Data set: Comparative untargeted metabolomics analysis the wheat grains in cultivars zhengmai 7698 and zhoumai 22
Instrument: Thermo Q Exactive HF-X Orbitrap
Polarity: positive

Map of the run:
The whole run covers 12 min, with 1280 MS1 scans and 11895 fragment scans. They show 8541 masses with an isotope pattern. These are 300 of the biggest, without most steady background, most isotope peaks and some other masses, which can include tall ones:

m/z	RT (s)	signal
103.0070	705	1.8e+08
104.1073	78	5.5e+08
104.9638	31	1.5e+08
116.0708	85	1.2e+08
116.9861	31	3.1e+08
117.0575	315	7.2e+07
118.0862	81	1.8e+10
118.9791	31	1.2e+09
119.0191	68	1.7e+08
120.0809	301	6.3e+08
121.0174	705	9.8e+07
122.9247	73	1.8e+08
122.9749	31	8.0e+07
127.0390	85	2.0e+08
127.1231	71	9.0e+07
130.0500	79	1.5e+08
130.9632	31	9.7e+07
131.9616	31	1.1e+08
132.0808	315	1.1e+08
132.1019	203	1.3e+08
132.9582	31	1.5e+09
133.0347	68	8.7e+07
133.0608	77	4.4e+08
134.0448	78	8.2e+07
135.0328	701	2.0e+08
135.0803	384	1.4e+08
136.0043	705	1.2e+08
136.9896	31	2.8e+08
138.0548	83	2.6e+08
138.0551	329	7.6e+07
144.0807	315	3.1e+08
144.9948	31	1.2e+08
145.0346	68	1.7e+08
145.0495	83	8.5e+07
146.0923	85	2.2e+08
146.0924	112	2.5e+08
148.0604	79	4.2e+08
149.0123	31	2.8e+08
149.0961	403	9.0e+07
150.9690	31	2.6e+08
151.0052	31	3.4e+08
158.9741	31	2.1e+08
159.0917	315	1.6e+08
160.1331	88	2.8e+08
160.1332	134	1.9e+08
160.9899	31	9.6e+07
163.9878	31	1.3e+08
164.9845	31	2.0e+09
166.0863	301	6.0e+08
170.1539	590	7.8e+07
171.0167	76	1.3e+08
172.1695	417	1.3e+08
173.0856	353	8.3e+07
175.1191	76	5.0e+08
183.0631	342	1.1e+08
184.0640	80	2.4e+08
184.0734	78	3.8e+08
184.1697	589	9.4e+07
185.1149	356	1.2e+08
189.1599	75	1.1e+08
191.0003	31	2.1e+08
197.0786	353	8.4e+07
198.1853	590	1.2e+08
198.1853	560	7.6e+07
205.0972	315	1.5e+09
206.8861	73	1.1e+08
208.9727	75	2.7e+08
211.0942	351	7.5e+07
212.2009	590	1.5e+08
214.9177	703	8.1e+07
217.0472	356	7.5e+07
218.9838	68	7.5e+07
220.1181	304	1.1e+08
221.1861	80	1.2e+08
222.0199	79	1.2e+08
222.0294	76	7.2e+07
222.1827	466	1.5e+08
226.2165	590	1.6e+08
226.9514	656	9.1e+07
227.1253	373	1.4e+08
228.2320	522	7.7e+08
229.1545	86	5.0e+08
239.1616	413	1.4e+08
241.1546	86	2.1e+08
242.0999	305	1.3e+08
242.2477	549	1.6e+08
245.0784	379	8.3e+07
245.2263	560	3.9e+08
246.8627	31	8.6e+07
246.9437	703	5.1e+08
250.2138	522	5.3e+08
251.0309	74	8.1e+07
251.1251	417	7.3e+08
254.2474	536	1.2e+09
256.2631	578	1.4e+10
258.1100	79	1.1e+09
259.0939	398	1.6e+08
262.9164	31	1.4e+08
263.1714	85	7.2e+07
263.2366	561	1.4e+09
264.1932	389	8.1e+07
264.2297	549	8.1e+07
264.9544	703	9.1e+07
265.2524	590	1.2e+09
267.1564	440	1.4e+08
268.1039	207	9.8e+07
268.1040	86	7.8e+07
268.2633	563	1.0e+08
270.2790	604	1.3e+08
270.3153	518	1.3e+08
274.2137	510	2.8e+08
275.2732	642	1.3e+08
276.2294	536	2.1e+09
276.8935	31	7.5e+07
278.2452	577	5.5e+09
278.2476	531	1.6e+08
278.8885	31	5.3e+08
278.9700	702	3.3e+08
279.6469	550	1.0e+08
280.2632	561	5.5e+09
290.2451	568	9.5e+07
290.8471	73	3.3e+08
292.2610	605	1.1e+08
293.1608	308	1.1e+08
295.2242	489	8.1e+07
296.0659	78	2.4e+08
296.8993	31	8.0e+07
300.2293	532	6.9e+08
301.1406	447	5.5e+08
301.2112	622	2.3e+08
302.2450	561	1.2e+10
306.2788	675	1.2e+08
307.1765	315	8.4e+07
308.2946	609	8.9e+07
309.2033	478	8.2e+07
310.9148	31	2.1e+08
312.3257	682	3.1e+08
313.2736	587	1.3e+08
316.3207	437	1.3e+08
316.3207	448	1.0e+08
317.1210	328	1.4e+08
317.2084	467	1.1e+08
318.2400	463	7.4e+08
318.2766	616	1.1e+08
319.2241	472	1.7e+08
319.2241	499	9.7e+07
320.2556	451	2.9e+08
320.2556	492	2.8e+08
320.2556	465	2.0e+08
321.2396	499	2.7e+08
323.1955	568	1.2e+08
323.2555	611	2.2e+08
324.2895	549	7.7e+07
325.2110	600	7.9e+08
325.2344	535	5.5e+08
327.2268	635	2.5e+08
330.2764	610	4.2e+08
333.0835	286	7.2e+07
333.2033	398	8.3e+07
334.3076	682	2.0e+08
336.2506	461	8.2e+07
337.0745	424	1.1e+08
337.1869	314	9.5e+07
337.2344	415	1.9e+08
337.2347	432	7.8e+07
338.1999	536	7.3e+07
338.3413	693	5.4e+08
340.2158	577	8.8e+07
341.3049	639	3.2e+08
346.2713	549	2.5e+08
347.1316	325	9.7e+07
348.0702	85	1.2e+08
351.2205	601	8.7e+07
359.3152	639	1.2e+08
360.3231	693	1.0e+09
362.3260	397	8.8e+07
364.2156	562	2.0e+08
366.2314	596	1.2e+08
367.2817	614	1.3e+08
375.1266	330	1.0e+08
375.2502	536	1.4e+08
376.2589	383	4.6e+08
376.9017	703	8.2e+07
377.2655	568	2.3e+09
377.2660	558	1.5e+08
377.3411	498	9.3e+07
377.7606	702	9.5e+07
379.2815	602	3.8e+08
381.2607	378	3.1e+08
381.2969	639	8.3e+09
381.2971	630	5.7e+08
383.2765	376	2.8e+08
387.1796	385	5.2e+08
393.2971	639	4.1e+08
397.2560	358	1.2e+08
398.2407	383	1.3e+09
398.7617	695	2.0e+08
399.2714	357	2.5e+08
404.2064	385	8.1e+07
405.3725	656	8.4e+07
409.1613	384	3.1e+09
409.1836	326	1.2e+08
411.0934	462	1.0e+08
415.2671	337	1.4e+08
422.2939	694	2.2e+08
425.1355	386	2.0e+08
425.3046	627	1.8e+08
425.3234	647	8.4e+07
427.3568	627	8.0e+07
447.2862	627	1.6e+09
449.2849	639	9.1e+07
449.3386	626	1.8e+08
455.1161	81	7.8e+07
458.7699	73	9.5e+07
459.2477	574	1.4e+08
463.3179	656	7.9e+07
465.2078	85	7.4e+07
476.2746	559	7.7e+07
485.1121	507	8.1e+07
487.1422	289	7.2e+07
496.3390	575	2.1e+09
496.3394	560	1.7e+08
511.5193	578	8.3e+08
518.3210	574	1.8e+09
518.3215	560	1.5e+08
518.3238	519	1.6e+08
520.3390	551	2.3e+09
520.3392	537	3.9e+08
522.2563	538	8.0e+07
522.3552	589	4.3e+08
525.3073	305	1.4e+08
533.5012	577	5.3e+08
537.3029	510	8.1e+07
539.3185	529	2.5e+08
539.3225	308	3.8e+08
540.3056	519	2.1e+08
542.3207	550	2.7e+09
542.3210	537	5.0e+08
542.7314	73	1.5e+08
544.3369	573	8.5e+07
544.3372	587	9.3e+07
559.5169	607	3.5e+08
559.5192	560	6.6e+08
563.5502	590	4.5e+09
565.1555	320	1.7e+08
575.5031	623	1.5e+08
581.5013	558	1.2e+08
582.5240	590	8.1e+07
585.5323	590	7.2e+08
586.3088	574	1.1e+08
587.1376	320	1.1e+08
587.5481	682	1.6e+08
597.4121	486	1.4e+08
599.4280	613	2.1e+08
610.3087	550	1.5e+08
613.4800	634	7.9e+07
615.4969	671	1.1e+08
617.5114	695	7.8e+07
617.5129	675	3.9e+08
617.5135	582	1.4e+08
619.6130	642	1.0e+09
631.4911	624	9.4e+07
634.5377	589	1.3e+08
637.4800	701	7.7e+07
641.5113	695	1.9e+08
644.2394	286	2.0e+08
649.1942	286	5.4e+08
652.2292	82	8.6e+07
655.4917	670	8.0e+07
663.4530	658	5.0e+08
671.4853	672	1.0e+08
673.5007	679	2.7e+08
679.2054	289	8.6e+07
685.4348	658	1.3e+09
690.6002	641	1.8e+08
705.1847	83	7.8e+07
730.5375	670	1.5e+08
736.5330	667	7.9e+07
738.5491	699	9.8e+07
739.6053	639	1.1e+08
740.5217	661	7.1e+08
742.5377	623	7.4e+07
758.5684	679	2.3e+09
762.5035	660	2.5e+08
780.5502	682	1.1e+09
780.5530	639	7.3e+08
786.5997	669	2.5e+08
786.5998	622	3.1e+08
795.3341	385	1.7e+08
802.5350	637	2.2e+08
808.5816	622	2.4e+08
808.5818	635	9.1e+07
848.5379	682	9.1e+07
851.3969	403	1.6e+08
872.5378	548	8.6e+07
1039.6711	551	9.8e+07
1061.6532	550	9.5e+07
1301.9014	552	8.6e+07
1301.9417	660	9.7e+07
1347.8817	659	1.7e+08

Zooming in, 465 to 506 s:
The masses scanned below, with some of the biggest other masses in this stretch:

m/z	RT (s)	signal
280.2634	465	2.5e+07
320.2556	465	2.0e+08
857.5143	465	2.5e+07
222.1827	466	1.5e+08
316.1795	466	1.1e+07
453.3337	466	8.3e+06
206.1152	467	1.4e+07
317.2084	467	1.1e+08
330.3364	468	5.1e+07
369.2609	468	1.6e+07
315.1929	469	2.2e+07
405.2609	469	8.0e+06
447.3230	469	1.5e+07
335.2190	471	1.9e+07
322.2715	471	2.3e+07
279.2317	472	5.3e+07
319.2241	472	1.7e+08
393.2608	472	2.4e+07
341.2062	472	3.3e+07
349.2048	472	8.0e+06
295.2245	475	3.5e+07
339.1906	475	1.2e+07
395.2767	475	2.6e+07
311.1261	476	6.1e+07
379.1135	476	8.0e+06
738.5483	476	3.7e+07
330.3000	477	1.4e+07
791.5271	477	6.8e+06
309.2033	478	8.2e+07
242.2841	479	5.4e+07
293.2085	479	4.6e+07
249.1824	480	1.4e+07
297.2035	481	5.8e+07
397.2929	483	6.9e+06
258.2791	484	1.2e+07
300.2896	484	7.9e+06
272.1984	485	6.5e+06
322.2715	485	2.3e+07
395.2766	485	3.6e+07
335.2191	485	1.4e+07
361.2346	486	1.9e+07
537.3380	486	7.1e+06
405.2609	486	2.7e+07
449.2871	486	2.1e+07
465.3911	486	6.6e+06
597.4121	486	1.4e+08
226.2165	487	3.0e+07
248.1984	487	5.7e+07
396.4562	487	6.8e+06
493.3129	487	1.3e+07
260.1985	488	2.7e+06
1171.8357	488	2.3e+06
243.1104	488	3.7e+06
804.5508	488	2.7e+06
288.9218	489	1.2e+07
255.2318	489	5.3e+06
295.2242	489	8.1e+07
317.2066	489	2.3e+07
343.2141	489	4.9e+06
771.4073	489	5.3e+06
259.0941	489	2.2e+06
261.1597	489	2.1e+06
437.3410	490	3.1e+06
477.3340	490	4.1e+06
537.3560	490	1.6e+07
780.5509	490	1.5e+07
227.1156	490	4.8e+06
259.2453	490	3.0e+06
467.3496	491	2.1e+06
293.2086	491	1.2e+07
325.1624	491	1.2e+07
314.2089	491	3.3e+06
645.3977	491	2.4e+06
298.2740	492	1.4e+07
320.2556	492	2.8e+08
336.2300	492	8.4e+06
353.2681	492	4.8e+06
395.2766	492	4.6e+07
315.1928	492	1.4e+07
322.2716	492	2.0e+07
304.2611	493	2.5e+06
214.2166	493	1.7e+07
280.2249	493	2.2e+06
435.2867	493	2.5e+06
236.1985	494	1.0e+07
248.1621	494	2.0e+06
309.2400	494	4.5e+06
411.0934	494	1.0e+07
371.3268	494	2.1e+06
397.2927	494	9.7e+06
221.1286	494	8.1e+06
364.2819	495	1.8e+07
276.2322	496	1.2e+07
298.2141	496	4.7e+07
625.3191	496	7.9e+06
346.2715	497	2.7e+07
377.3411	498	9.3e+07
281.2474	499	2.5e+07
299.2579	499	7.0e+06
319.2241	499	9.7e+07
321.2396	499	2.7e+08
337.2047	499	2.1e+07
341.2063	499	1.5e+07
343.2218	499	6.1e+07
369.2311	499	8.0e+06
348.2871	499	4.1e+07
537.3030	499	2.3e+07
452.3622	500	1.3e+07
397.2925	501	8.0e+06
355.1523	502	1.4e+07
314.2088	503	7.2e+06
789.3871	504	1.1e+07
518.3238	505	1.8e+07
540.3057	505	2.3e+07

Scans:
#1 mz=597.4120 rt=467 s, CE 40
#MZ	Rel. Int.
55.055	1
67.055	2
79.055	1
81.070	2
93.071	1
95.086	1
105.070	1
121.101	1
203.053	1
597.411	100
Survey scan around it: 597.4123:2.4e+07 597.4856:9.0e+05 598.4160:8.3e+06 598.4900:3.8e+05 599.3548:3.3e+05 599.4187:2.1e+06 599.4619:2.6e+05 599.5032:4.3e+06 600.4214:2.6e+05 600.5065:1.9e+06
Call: Tentatively Stigmasterol glucoside, CCC(C=CC(C)C1CCC2C3CC=C4CC(OC5OC(CO)C(O)C(O)C5O)CCC4(C)C3CCC12C)C(C)C or a related isomer (C35H58O6, [M+Na]+).
Peak assignments:
- 597.411 C35H58NaO6+ (precursor)
- 203.053 C6H12NaO6+
- 121.101 C9H13+
- 105.070 C8H9+
- 95.086 C7H11+
- 93.071 C7H9+
- 81.070 C6H9+
- 79.055 C6H7+
- 67.055 C5H7+
- 55.055 C4H7+

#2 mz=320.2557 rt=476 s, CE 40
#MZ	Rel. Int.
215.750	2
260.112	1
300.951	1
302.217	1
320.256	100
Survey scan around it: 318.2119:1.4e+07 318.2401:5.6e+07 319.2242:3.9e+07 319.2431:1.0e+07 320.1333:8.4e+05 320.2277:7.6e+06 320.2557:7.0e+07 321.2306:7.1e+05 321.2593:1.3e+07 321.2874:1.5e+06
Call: Ion formula C18H35NNaO2+; adduct and structure open. This ion alone may not settle the call.

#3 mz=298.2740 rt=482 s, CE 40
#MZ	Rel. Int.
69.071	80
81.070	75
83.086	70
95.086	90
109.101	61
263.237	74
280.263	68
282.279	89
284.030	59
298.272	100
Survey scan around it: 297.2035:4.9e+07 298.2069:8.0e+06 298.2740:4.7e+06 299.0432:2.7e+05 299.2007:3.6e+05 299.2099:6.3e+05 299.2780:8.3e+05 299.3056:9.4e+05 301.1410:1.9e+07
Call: Comes out with scan 2, and the two masses fit one molecule, C18H35NO2, as [M+Na]+ there and [M+H]+ here. That would make the ion C18H36NO2+.
Peak assignments:
- 298.272 C18H36NO2+ (precursor)
- 280.263 C18H34NO+ (H2O lost)
- 263.237 C18H31O+ (H2O + NH3 lost)
- 109.101 C8H13+
- 95.086 C7H11+
- 83.086 C6H11+
- 81.070 C6H9+
- 69.071 C5H9+

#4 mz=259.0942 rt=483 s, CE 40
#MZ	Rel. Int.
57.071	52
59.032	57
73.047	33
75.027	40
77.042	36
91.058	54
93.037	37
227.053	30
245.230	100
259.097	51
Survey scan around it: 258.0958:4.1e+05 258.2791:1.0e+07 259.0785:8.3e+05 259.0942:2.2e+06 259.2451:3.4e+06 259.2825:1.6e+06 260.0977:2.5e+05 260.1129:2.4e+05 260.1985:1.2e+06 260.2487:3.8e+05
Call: Low-mass fragments fit 57.071 C4H9+. The spectrum may be mixed.

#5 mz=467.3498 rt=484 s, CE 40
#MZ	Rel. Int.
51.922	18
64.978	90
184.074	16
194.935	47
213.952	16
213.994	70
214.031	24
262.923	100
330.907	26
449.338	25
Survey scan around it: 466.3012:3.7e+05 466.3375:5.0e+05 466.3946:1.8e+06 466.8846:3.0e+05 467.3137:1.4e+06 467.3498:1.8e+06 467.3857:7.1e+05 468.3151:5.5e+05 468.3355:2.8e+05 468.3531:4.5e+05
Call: Not annotated. The spectrum may be mixed.

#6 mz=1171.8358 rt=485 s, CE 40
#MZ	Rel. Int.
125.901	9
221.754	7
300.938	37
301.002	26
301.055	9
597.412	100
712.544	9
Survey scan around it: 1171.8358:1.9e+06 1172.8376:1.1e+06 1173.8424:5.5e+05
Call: This mass peaks at the same time as that of scan 1, and together they fit one molecule, C35H58O6, as [M+Na]+ there and [2M+Na]+ here. So this ion is probably C70H116NaO12+.

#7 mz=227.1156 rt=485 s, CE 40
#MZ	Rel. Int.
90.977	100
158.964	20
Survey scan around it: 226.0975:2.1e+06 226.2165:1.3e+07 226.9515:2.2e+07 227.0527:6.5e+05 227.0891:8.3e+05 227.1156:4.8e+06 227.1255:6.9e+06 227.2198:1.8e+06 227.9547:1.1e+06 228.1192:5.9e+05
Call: Ion formula C12H16N2NaO+; adduct and structure open. This ion alone may not settle the call. Some main peaks are unassigned, so the spectrum may be mixed. The spectrum may be mixed.

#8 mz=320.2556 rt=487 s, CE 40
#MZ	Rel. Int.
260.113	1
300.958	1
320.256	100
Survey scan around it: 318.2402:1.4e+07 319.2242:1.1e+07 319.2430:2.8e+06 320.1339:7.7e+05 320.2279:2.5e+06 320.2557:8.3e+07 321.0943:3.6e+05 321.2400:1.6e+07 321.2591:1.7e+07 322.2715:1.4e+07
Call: Ion formula C18H35NNaO2+; adduct and structure open. This ion alone may not settle the call.

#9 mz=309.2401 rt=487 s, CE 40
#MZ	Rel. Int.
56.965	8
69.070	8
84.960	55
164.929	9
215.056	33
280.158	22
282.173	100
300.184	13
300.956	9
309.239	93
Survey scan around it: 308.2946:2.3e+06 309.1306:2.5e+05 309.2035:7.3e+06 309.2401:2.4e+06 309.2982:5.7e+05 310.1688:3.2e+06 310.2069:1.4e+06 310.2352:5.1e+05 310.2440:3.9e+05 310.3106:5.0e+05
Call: Tentative composition C17H34NaO3+. The spectrum may be mixed.

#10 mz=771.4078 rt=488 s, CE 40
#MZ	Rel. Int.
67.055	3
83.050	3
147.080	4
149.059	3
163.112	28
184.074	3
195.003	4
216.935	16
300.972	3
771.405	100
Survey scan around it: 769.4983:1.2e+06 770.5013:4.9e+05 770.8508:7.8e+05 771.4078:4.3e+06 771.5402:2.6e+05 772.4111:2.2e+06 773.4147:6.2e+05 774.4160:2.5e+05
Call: Low-mass fragments fit 83.050 C5H7O+, 67.055 C5H7+.

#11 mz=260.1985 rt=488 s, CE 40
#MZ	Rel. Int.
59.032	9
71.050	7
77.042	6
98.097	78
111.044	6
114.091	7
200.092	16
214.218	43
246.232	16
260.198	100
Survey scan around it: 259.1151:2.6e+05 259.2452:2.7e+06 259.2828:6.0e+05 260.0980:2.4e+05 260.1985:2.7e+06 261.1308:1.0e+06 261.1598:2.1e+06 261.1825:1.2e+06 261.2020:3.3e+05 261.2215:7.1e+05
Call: Low-mass fragments fit 98.097 C6H12N+, 71.050 C4H7O+.

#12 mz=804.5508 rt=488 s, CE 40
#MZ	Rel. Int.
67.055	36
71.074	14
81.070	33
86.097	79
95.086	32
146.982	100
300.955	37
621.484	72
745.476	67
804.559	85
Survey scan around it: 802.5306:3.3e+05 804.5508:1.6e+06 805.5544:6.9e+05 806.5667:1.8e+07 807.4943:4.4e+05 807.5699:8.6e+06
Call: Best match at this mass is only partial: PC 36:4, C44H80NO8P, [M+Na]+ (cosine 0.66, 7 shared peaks). Low-mass fragments fit 95.086 C7H11+, 86.097 C5H12N+, 81.070 C6H9+, 67.055 C5H7+. Commonly read as 86.097 (leucine or isoleucine immonium), though other structures fit.

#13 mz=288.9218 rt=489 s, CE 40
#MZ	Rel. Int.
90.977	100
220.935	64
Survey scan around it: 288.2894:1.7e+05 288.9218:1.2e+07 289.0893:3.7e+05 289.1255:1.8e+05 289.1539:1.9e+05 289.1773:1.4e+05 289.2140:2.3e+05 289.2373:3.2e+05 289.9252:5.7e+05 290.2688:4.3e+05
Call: Likely inorganic or metal-containing ion.

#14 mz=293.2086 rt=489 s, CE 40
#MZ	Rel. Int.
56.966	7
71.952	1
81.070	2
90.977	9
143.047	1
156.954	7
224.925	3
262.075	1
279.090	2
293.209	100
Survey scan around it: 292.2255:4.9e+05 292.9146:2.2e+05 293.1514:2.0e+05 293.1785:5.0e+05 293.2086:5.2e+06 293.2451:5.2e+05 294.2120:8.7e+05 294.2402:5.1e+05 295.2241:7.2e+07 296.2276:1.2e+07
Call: Low-mass fragments fit 81.070 C6H9+.

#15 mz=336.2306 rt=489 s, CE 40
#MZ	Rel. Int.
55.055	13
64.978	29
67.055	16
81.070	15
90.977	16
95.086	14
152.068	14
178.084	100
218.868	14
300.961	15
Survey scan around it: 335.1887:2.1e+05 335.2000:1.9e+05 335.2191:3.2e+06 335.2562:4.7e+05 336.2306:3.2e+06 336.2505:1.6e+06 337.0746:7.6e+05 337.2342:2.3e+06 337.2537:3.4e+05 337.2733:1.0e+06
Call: This mass peaks at the same time as that of scan 2, and the two masses fit one molecule, C18H35NO2, as [M+Na]+ there and [M+K]+ here. Going by this scan only: Low-mass fragments fit 95.086 C7H11+, 81.070 C6H9+, 67.055 C5H7+, 55.055 C4H7+.

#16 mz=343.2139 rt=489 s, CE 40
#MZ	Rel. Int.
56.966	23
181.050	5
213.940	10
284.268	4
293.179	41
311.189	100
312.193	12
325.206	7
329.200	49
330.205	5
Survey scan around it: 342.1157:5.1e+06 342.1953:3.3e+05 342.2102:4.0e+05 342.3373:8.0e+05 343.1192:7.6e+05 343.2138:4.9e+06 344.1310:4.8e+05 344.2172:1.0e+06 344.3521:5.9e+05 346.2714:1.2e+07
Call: Ranked ion formulas (unconfirmed): C17H32N2O3P+ 0.15. Neutral losses: CH4O to 311.189.

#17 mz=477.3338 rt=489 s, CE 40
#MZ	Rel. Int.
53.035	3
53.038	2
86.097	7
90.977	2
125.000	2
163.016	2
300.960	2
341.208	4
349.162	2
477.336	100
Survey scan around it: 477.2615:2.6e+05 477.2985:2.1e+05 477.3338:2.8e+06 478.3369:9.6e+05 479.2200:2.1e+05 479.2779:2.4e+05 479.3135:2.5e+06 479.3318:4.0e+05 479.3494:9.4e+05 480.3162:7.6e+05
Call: Low-mass fragments fit 86.097 C5H12N+, 53.038 C4H5+.

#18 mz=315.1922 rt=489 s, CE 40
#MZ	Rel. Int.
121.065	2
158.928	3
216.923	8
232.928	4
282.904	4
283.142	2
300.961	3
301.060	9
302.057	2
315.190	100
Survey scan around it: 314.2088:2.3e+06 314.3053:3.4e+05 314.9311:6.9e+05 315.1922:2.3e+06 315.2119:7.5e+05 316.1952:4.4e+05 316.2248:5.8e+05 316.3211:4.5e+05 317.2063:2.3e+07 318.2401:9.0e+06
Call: Not annotated.

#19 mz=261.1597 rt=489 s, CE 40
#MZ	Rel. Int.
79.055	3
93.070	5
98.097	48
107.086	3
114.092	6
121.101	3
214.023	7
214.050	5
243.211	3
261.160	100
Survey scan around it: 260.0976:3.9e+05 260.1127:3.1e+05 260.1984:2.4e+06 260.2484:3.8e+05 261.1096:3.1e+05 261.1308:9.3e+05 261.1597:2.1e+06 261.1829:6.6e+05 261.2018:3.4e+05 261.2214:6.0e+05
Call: C15H21N2O2+; most likely C15H20N2O2 as [M+H]+. No structure assigned. The spectrum may be mixed.
Peak assignments:
- 261.160 C15H21N2O2+ (precursor)
- 121.101 C9H13+
- 114.092 C6H12NO+
- 107.086 C8H11+
- 98.097 C6H12N+
- 93.070 C7H9+
- 79.055 C6H7+

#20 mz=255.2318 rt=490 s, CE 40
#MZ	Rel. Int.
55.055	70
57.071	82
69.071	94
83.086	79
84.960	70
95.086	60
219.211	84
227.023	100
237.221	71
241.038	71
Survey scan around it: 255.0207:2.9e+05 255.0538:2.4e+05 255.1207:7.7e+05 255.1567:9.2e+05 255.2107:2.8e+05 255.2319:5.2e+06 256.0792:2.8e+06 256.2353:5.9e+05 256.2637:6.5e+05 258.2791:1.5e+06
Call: Ion formula C16H31O2+; adduct and structure open. Class: Fatty Acyls.
Peak assignments:
- 219.211 C16H27+ (2 H2O lost)
- 95.086 C7H11+
- 83.086 C6H11+
- 69.071 C5H9+
- 57.071 C4H9+
- 55.055 C4H7+

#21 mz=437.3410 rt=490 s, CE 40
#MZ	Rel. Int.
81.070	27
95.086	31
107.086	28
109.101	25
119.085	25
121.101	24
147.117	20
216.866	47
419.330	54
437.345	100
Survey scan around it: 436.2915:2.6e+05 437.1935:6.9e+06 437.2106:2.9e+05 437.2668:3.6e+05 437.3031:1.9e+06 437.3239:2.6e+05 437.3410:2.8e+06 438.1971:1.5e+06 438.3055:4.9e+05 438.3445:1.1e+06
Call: Ion formula C30H45O2+; adduct and structure open.
Structure candidates, most likely first:
- Seocalcitol, C=C1C(=CC=C2CCCC3(C)C2CCC3C(C)C=CC=CC(O)(CC)CC)CC(O)CC1O as [M+H-H2O]+: 27%
- dideoxypetrosynol F, C#CC(O)C=CCCCCCCC#CCC=CCC=CCCCCCCCCC(O)C#C as [M+H]+: 6%
- triaconta-4,11,27-trien-1,8,29-triyne-3,26-diol, C#CC=CC(O)CCCCCCCCCCCCCC=CCC#CCCC=CC(O)C#C as [M+H]+: 4%
- none of these: 63%
Peak assignments:
- 437.345 C30H45O2+ (precursor)
- 419.330 C30H43O+ (H2O lost)
- 147.117 C11H15+
- 121.101 C9H13+
- 119.085 C9H11+
- 109.101 C8H13+
- 107.086 C8H11+
- 95.086 C7H11+
- 81.070 C6H9+

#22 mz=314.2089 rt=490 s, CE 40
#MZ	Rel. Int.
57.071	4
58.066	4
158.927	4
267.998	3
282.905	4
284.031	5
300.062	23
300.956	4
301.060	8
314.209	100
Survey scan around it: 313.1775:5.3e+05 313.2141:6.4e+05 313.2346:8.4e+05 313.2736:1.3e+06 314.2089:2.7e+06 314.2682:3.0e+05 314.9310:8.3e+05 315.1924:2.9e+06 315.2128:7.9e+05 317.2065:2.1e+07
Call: Low-mass fragments fit 58.066 C3H8N+, 57.071 C4H9+.

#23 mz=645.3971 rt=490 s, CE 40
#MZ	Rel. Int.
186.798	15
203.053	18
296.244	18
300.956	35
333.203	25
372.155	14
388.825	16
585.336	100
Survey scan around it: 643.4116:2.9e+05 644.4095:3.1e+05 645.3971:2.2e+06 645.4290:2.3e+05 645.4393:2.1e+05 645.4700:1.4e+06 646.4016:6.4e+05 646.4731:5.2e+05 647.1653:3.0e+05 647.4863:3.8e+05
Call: Tentative composition C35H58NaO9+. This scan alone may not settle the call.

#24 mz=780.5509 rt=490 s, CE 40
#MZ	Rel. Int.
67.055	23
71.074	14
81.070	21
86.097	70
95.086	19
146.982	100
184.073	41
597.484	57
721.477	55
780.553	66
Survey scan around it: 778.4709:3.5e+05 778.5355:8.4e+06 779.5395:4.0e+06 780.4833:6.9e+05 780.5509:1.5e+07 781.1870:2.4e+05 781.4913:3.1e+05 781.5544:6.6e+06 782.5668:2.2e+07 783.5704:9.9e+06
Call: Ion formula C42H80NNaO8P+; adduct and structure open. Class: Glycerophospholipids.
Peak assignments:
- 780.553 C42H80NNaO8P+ (precursor)
- 721.477 C39H71NaO8P+ (C3H9N lost)
- 146.982 C2H5NaO4P+
- 95.086 C7H11+
- 86.097 C5H12N+
- 81.070 C6H9+
- 67.055 C5H7+

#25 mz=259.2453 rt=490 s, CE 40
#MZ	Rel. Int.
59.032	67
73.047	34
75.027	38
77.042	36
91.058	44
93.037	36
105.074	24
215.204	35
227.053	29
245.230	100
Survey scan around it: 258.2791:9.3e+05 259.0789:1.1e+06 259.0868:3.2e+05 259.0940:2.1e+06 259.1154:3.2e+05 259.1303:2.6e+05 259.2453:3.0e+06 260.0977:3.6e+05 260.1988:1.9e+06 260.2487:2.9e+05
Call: No confident match or formula. The spectrum may be mixed.

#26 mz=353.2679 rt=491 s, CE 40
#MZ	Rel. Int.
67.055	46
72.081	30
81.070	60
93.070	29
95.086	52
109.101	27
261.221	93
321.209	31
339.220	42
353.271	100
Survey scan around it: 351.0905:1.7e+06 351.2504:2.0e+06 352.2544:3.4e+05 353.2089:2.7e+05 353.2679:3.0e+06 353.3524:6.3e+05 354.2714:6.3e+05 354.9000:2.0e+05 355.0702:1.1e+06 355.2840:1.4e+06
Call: A weak lead: MG 18:3, C21H36O4, [M+H]+.
Peak assignments:
- 353.271 C21H37O4+ (precursor)
- 261.221 C18H29O+ (C3H8O3 lost)
- 109.101 C8H13+
- 95.086 C7H11+
- 93.070 C7H9+
- 81.070 C6H9+
- 67.055 C5H7+

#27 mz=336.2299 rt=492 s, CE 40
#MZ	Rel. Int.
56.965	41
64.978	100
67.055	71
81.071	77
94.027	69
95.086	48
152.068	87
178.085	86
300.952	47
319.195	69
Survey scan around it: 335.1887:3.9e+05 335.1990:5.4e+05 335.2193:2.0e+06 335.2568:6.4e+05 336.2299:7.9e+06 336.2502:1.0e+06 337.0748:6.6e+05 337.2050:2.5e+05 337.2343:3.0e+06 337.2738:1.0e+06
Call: This mass peaks at the same time as that of scan 2, and together they fit one molecule, C18H35NO2, as [M+Na]+ there and [M+K]+ here. Going by this scan only: Low-mass fragments fit 95.086 C7H11+, 81.071 C6H9+, 67.055 C5H7+.

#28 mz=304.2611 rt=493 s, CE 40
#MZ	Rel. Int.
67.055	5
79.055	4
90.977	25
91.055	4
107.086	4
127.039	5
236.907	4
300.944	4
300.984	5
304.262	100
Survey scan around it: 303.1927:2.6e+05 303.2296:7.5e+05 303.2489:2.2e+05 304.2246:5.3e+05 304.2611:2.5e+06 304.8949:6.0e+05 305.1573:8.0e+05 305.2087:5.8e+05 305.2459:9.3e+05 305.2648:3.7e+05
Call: Low-mass fragments fit 91.055 C7H7+, 79.055 C6H7+, 67.055 C5H7+. Commonly read as 91.055 (benzyl or tropylium), though other structures fit.

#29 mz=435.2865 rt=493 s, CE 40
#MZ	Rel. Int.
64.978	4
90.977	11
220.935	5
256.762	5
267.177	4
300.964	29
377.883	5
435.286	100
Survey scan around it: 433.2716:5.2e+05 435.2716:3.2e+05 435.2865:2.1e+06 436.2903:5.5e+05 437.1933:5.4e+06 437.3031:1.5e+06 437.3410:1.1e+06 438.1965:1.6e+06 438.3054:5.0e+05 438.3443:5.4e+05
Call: Tentative composition C27H40NaO3+. This ion alone may not settle the call.

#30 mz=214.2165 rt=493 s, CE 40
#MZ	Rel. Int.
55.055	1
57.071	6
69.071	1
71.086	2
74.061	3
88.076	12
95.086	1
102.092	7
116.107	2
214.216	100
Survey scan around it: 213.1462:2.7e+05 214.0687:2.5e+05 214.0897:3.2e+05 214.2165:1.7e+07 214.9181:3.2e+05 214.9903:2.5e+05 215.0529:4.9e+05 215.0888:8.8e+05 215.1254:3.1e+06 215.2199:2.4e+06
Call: Tentatively Tridecanamide, CCCCCCCCCCCCC(N)=O or a related isomer (C13H27NO, [M+H]+). Class: Fatty Acyls.
Peak assignments:
- 214.216 C13H28NO+ (precursor)
- 116.107 C6H14NO+ (C7H14 lost)
- 102.092 C5H12NO+
- 95.086 C7H11+
- 88.076 C4H10NO+
- 74.061 C3H8NO+
- 71.086 C5H11+
- 69.071 C5H9+
- 57.071 C4H9+
- 55.055 C4H7+

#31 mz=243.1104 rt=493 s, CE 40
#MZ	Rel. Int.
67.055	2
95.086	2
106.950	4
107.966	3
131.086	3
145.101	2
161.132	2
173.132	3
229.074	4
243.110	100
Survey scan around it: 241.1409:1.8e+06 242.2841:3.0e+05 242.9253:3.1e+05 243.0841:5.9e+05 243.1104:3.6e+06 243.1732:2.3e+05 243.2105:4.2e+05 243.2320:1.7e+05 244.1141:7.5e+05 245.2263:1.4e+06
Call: Ion formula C12H16N2NaO2+; adduct and structure open. This ion alone may not settle the call.

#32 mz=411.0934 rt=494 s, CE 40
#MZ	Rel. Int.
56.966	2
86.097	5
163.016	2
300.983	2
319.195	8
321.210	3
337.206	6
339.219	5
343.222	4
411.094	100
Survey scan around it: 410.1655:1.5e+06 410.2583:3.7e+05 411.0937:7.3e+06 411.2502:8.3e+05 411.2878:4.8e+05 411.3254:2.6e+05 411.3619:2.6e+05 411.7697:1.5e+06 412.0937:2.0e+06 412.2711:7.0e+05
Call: Low-mass fragments fit 86.097 C5H12N+.

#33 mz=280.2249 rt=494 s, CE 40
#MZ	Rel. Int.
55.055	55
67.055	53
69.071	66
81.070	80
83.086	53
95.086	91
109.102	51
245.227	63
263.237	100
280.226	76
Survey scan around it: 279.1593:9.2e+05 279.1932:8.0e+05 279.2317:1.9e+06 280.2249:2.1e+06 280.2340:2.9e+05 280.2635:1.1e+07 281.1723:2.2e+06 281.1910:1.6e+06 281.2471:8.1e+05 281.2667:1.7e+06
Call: Tentative composition C15H31NNaO2+. The spectrum may be mixed.
Peak assignments:
- 280.226 C15H31NNaO2+ (precursor)
- 109.102 C8H13+
- 95.086 C7H11+
- 83.086 C6H11+
- 81.070 C6H9+
- 69.071 C5H9+
- 67.055 C5H7+
- 55.055 C4H7+

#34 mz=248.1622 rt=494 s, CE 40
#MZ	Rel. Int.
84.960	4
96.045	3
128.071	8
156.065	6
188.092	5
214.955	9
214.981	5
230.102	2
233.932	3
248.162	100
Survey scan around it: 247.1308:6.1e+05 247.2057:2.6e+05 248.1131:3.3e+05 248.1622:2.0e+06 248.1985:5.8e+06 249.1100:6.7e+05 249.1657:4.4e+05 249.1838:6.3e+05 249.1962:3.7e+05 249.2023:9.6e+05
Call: Low-mass fragments fit 96.045 C5H6NO+. The spectrum may be mixed.

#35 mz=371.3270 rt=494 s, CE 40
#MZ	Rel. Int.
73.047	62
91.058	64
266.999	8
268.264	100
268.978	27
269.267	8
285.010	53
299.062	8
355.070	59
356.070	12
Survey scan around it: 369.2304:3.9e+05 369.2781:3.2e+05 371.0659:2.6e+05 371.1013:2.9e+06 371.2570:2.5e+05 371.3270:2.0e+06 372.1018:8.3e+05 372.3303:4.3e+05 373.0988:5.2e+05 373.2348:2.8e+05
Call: Likely siloxane background ion. The spectrum may be mixed.

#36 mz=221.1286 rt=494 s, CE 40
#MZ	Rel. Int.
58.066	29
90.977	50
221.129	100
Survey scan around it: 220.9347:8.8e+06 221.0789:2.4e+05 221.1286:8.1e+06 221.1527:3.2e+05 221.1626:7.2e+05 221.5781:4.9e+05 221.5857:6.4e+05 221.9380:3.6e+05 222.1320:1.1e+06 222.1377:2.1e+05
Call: Ion formula C12H17N2O2+; adduct and structure open. The spectrum may be mixed.

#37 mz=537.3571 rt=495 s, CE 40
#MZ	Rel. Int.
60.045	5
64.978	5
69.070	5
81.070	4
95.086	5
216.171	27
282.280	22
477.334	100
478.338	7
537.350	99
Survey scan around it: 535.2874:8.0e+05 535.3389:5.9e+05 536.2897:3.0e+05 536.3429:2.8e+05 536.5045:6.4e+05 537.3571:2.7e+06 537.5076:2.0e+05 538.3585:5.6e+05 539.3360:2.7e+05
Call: Low-mass fragments fit 69.070 C5H9+, 60.045 C2H6NO+.

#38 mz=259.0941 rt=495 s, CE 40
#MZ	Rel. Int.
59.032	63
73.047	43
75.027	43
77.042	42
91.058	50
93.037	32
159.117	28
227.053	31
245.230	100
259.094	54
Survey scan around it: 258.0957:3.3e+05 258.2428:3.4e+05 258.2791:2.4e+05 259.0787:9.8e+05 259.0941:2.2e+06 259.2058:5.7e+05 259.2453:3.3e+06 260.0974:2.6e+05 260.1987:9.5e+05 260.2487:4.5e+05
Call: Low-mass fragments fit 159.117 C12H15+. The spectrum may be mixed.

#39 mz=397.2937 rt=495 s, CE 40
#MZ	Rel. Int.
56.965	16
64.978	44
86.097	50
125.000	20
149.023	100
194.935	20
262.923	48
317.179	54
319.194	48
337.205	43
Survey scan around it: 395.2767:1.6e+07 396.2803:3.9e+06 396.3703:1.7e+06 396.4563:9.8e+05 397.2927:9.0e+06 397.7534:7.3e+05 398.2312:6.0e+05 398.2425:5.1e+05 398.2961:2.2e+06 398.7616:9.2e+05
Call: Low-mass fragments fit 86.097 C5H12N+.

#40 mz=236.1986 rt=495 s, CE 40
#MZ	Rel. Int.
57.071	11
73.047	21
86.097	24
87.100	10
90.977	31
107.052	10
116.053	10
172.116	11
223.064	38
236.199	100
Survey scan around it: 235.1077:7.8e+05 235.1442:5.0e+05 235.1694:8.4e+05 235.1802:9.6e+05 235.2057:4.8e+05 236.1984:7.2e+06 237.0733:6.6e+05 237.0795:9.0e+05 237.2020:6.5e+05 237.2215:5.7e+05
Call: Elutes with scan 30, and the two masses fit one molecule, C13H27NO, as [M+H]+ there and [M+Na]+ here. The ion is then C13H27NNaO+.

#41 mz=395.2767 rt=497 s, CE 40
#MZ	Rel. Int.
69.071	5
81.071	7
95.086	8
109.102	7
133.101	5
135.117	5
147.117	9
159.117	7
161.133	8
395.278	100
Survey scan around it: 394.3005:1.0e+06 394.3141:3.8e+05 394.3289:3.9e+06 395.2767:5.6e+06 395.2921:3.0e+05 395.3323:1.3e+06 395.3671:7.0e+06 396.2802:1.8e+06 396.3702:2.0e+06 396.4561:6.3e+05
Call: Ranked ion formulas (unconfirmed): C21H40NaO5+ 0.11. Low-mass fragments fit 161.133 C12H17+, 159.117 C12H15+, 147.117 C11H15+, 135.117 C10H15+, 133.101 C10H13+, 109.102 C8H13+, 95.086 C7H11+, 81.071 C6H9+, 69.071 C5H9+. The spectrum may be mixed.

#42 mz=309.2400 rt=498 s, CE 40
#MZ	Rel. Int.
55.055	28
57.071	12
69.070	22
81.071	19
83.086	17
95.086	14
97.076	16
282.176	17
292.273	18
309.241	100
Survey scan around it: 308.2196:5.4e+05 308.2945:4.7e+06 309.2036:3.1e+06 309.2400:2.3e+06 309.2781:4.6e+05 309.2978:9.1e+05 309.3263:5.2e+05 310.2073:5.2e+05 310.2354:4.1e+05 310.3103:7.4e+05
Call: Ranked ion formulas (unconfirmed): C15H29N6O+ 0.23. Low-mass fragments fit 97.076 C5H9N2+, 95.086 C7H11+, 83.086 C6H11+, 81.071 C6H9+, 69.070 C5H9+, 57.071 C4H9+, 55.055 C4H7+. The spectrum may be mixed.

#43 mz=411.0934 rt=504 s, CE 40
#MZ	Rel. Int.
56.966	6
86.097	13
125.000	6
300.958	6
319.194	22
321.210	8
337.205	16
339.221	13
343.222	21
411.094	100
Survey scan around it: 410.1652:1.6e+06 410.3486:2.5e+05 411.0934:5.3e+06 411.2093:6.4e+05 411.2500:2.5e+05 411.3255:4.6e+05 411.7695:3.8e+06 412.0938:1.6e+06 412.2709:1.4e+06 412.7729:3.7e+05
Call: Low-mass fragments fit 86.097 C5H12N+. The spectrum may be mixed.

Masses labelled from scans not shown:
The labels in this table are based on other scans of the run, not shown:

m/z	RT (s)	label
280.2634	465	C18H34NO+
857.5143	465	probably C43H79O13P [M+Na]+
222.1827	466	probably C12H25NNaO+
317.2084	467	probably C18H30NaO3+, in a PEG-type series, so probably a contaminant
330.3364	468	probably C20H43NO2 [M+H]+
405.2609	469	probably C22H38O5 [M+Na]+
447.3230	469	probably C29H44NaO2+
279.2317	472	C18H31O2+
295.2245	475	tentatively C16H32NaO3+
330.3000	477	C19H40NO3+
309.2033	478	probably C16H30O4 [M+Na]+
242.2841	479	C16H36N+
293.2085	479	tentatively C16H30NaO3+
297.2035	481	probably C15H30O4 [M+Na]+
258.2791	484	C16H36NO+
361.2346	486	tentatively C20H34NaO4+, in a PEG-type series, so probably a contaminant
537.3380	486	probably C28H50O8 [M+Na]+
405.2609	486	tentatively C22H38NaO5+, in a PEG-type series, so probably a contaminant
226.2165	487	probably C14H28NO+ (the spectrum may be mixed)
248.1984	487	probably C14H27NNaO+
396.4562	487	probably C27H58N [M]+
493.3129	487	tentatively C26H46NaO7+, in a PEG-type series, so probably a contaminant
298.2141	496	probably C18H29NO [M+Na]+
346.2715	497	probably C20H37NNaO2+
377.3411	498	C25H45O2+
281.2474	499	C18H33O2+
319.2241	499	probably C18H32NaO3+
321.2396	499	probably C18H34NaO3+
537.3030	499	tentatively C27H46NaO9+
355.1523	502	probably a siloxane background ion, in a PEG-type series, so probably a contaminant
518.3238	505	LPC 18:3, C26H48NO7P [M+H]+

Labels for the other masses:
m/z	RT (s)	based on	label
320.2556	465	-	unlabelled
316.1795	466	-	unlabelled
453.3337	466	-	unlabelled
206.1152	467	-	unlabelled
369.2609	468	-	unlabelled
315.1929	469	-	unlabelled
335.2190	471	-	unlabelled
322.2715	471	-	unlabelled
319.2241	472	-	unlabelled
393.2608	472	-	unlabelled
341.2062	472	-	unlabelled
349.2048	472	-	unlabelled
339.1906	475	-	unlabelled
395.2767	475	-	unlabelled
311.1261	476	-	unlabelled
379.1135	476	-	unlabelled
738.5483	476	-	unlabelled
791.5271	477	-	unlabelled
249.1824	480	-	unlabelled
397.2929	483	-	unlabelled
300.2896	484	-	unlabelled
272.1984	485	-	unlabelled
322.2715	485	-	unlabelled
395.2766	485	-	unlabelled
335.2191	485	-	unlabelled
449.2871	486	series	likely an ethoxylated polymer, one of a series 44.026 Da apart in neutral mass
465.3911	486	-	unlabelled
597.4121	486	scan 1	tentatively Stigmasterol glucoside or an isomer, C35H58O6 [M+Na]+
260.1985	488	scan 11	unlabelled
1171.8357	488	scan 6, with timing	probably [2M+Na]+ of the molecule that gives 597.4121 (tentatively Stigmasterol glucoside or an isomer)
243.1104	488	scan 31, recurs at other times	probably C12H16N2NaO2+ (perhaps background, or a peak's tail)
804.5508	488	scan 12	unlabelled
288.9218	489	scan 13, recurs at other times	probably an inorganic or metal-containing ion (perhaps background, or a peak's tail)
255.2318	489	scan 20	C16H31O2+
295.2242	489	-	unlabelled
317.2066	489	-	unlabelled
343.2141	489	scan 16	unlabelled
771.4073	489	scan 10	unlabelled
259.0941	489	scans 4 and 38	unlabelled
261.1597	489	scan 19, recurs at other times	probably C15H20N2O2 [M+H]+ (the spectrum may be mixed) (perhaps background, or a peak's tail)
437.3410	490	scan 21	C30H45O2+
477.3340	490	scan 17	unlabelled
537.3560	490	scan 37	unlabelled
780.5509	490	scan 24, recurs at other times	C42H80NNaO8P+ (perhaps background, or a peak's tail)
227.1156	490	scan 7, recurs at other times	probably C12H16N2NaO+ (the spectrum may be mixed) (perhaps background, or a peak's tail)
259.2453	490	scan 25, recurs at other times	unlabelled (perhaps background, or a peak's tail)
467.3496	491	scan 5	unlabelled
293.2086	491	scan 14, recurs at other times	unlabelled (perhaps background, or a peak's tail)
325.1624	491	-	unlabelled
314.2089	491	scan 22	unlabelled
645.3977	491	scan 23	tentatively C35H58NaO9+
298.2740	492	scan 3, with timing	probably [M+H]+ of the molecule that gives 320.2556 (C18H35NO2)
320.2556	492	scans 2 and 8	probably C18H35NNaO2+, which with 298.2740 and 336.2300 fits [M+Na]+ of C18H35NO2
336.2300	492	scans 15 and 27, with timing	probably [M+K]+ of the molecule that gives 320.2556 (C18H35NO2)
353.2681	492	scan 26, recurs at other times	tentatively MG 18:3, C21H36O4 [M+H]+ (perhaps background, or a peak's tail)
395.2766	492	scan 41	unlabelled
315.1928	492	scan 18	unlabelled
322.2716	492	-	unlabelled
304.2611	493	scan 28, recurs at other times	unlabelled (perhaps background, or a peak's tail)
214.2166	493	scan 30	tentatively Tridecanamide or an isomer, C13H27NO [M+H]+
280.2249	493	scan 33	tentatively C15H31NNaO2+ (the spectrum may be mixed)
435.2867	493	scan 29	tentatively C27H40NaO3+
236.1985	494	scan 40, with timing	probably [M+Na]+ of the molecule that gives 214.2166 (tentatively Tridecanamide or an isomer)
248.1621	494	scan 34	unlabelled
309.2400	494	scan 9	tentatively C17H34NaO3+ (the spectrum may be mixed)
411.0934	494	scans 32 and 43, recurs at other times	unlabelled (perhaps background, or a peak's tail)
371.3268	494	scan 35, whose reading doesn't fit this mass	unlabelled
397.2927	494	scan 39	unlabelled
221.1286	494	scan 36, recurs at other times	probably C12H17N2O2+ (the spectrum may be mixed) (perhaps background, or a peak's tail)
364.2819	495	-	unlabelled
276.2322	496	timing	probably [M+H]+ of the molecule that gives 298.2141 (C18H29NO)
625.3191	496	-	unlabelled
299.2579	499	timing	probably [M+H]+ of the molecule that gives 321.2396 (C18H34O3)
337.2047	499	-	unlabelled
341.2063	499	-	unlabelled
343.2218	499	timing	probably [M+2Na-H]+ of the molecule that gives 321.2396 (C18H34O3)
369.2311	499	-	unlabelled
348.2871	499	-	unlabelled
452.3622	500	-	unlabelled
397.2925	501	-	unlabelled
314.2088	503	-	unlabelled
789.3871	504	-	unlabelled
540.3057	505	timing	probably [M+Na]+ of the molecule that gives 518.3238 (LPC 18:3)

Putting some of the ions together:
- At 486 s, 2 masses probably come from one molecule, tentatively Stigmasterol glucoside or an isomer (C35H58O6): 597.4121 [M+Na]+ and 1171.8357 [2M+Na]+.
- At 492 s, 3 masses probably come from one molecule, C18H35NO2: 320.2556 [M+Na]+, 298.2740 [M+H]+ and 336.2300 [M+K]+.
- At 493 s, 2 masses probably come from one molecule, tentatively Tridecanamide or an isomer (C13H27NO): 214.2166 [M+H]+ and 236.1985 [M+Na]+.
- At 496 s, 2 masses probably come from one molecule, C18H29NO: 298.2141 [M+Na]+ and 276.2322 [M+H]+.
- At 499 s, 3 masses probably come from one molecule, C18H34O3: 321.2396 [M+Na]+, 299.2579 [M+H]+ and 343.2218 [M+2Na-H]+.
- At 505 s, 2 masses probably come from one molecule, LPC 18:3 (C26H48NO7P): 518.3238 [M+H]+ and 540.3057 [M+Na]+.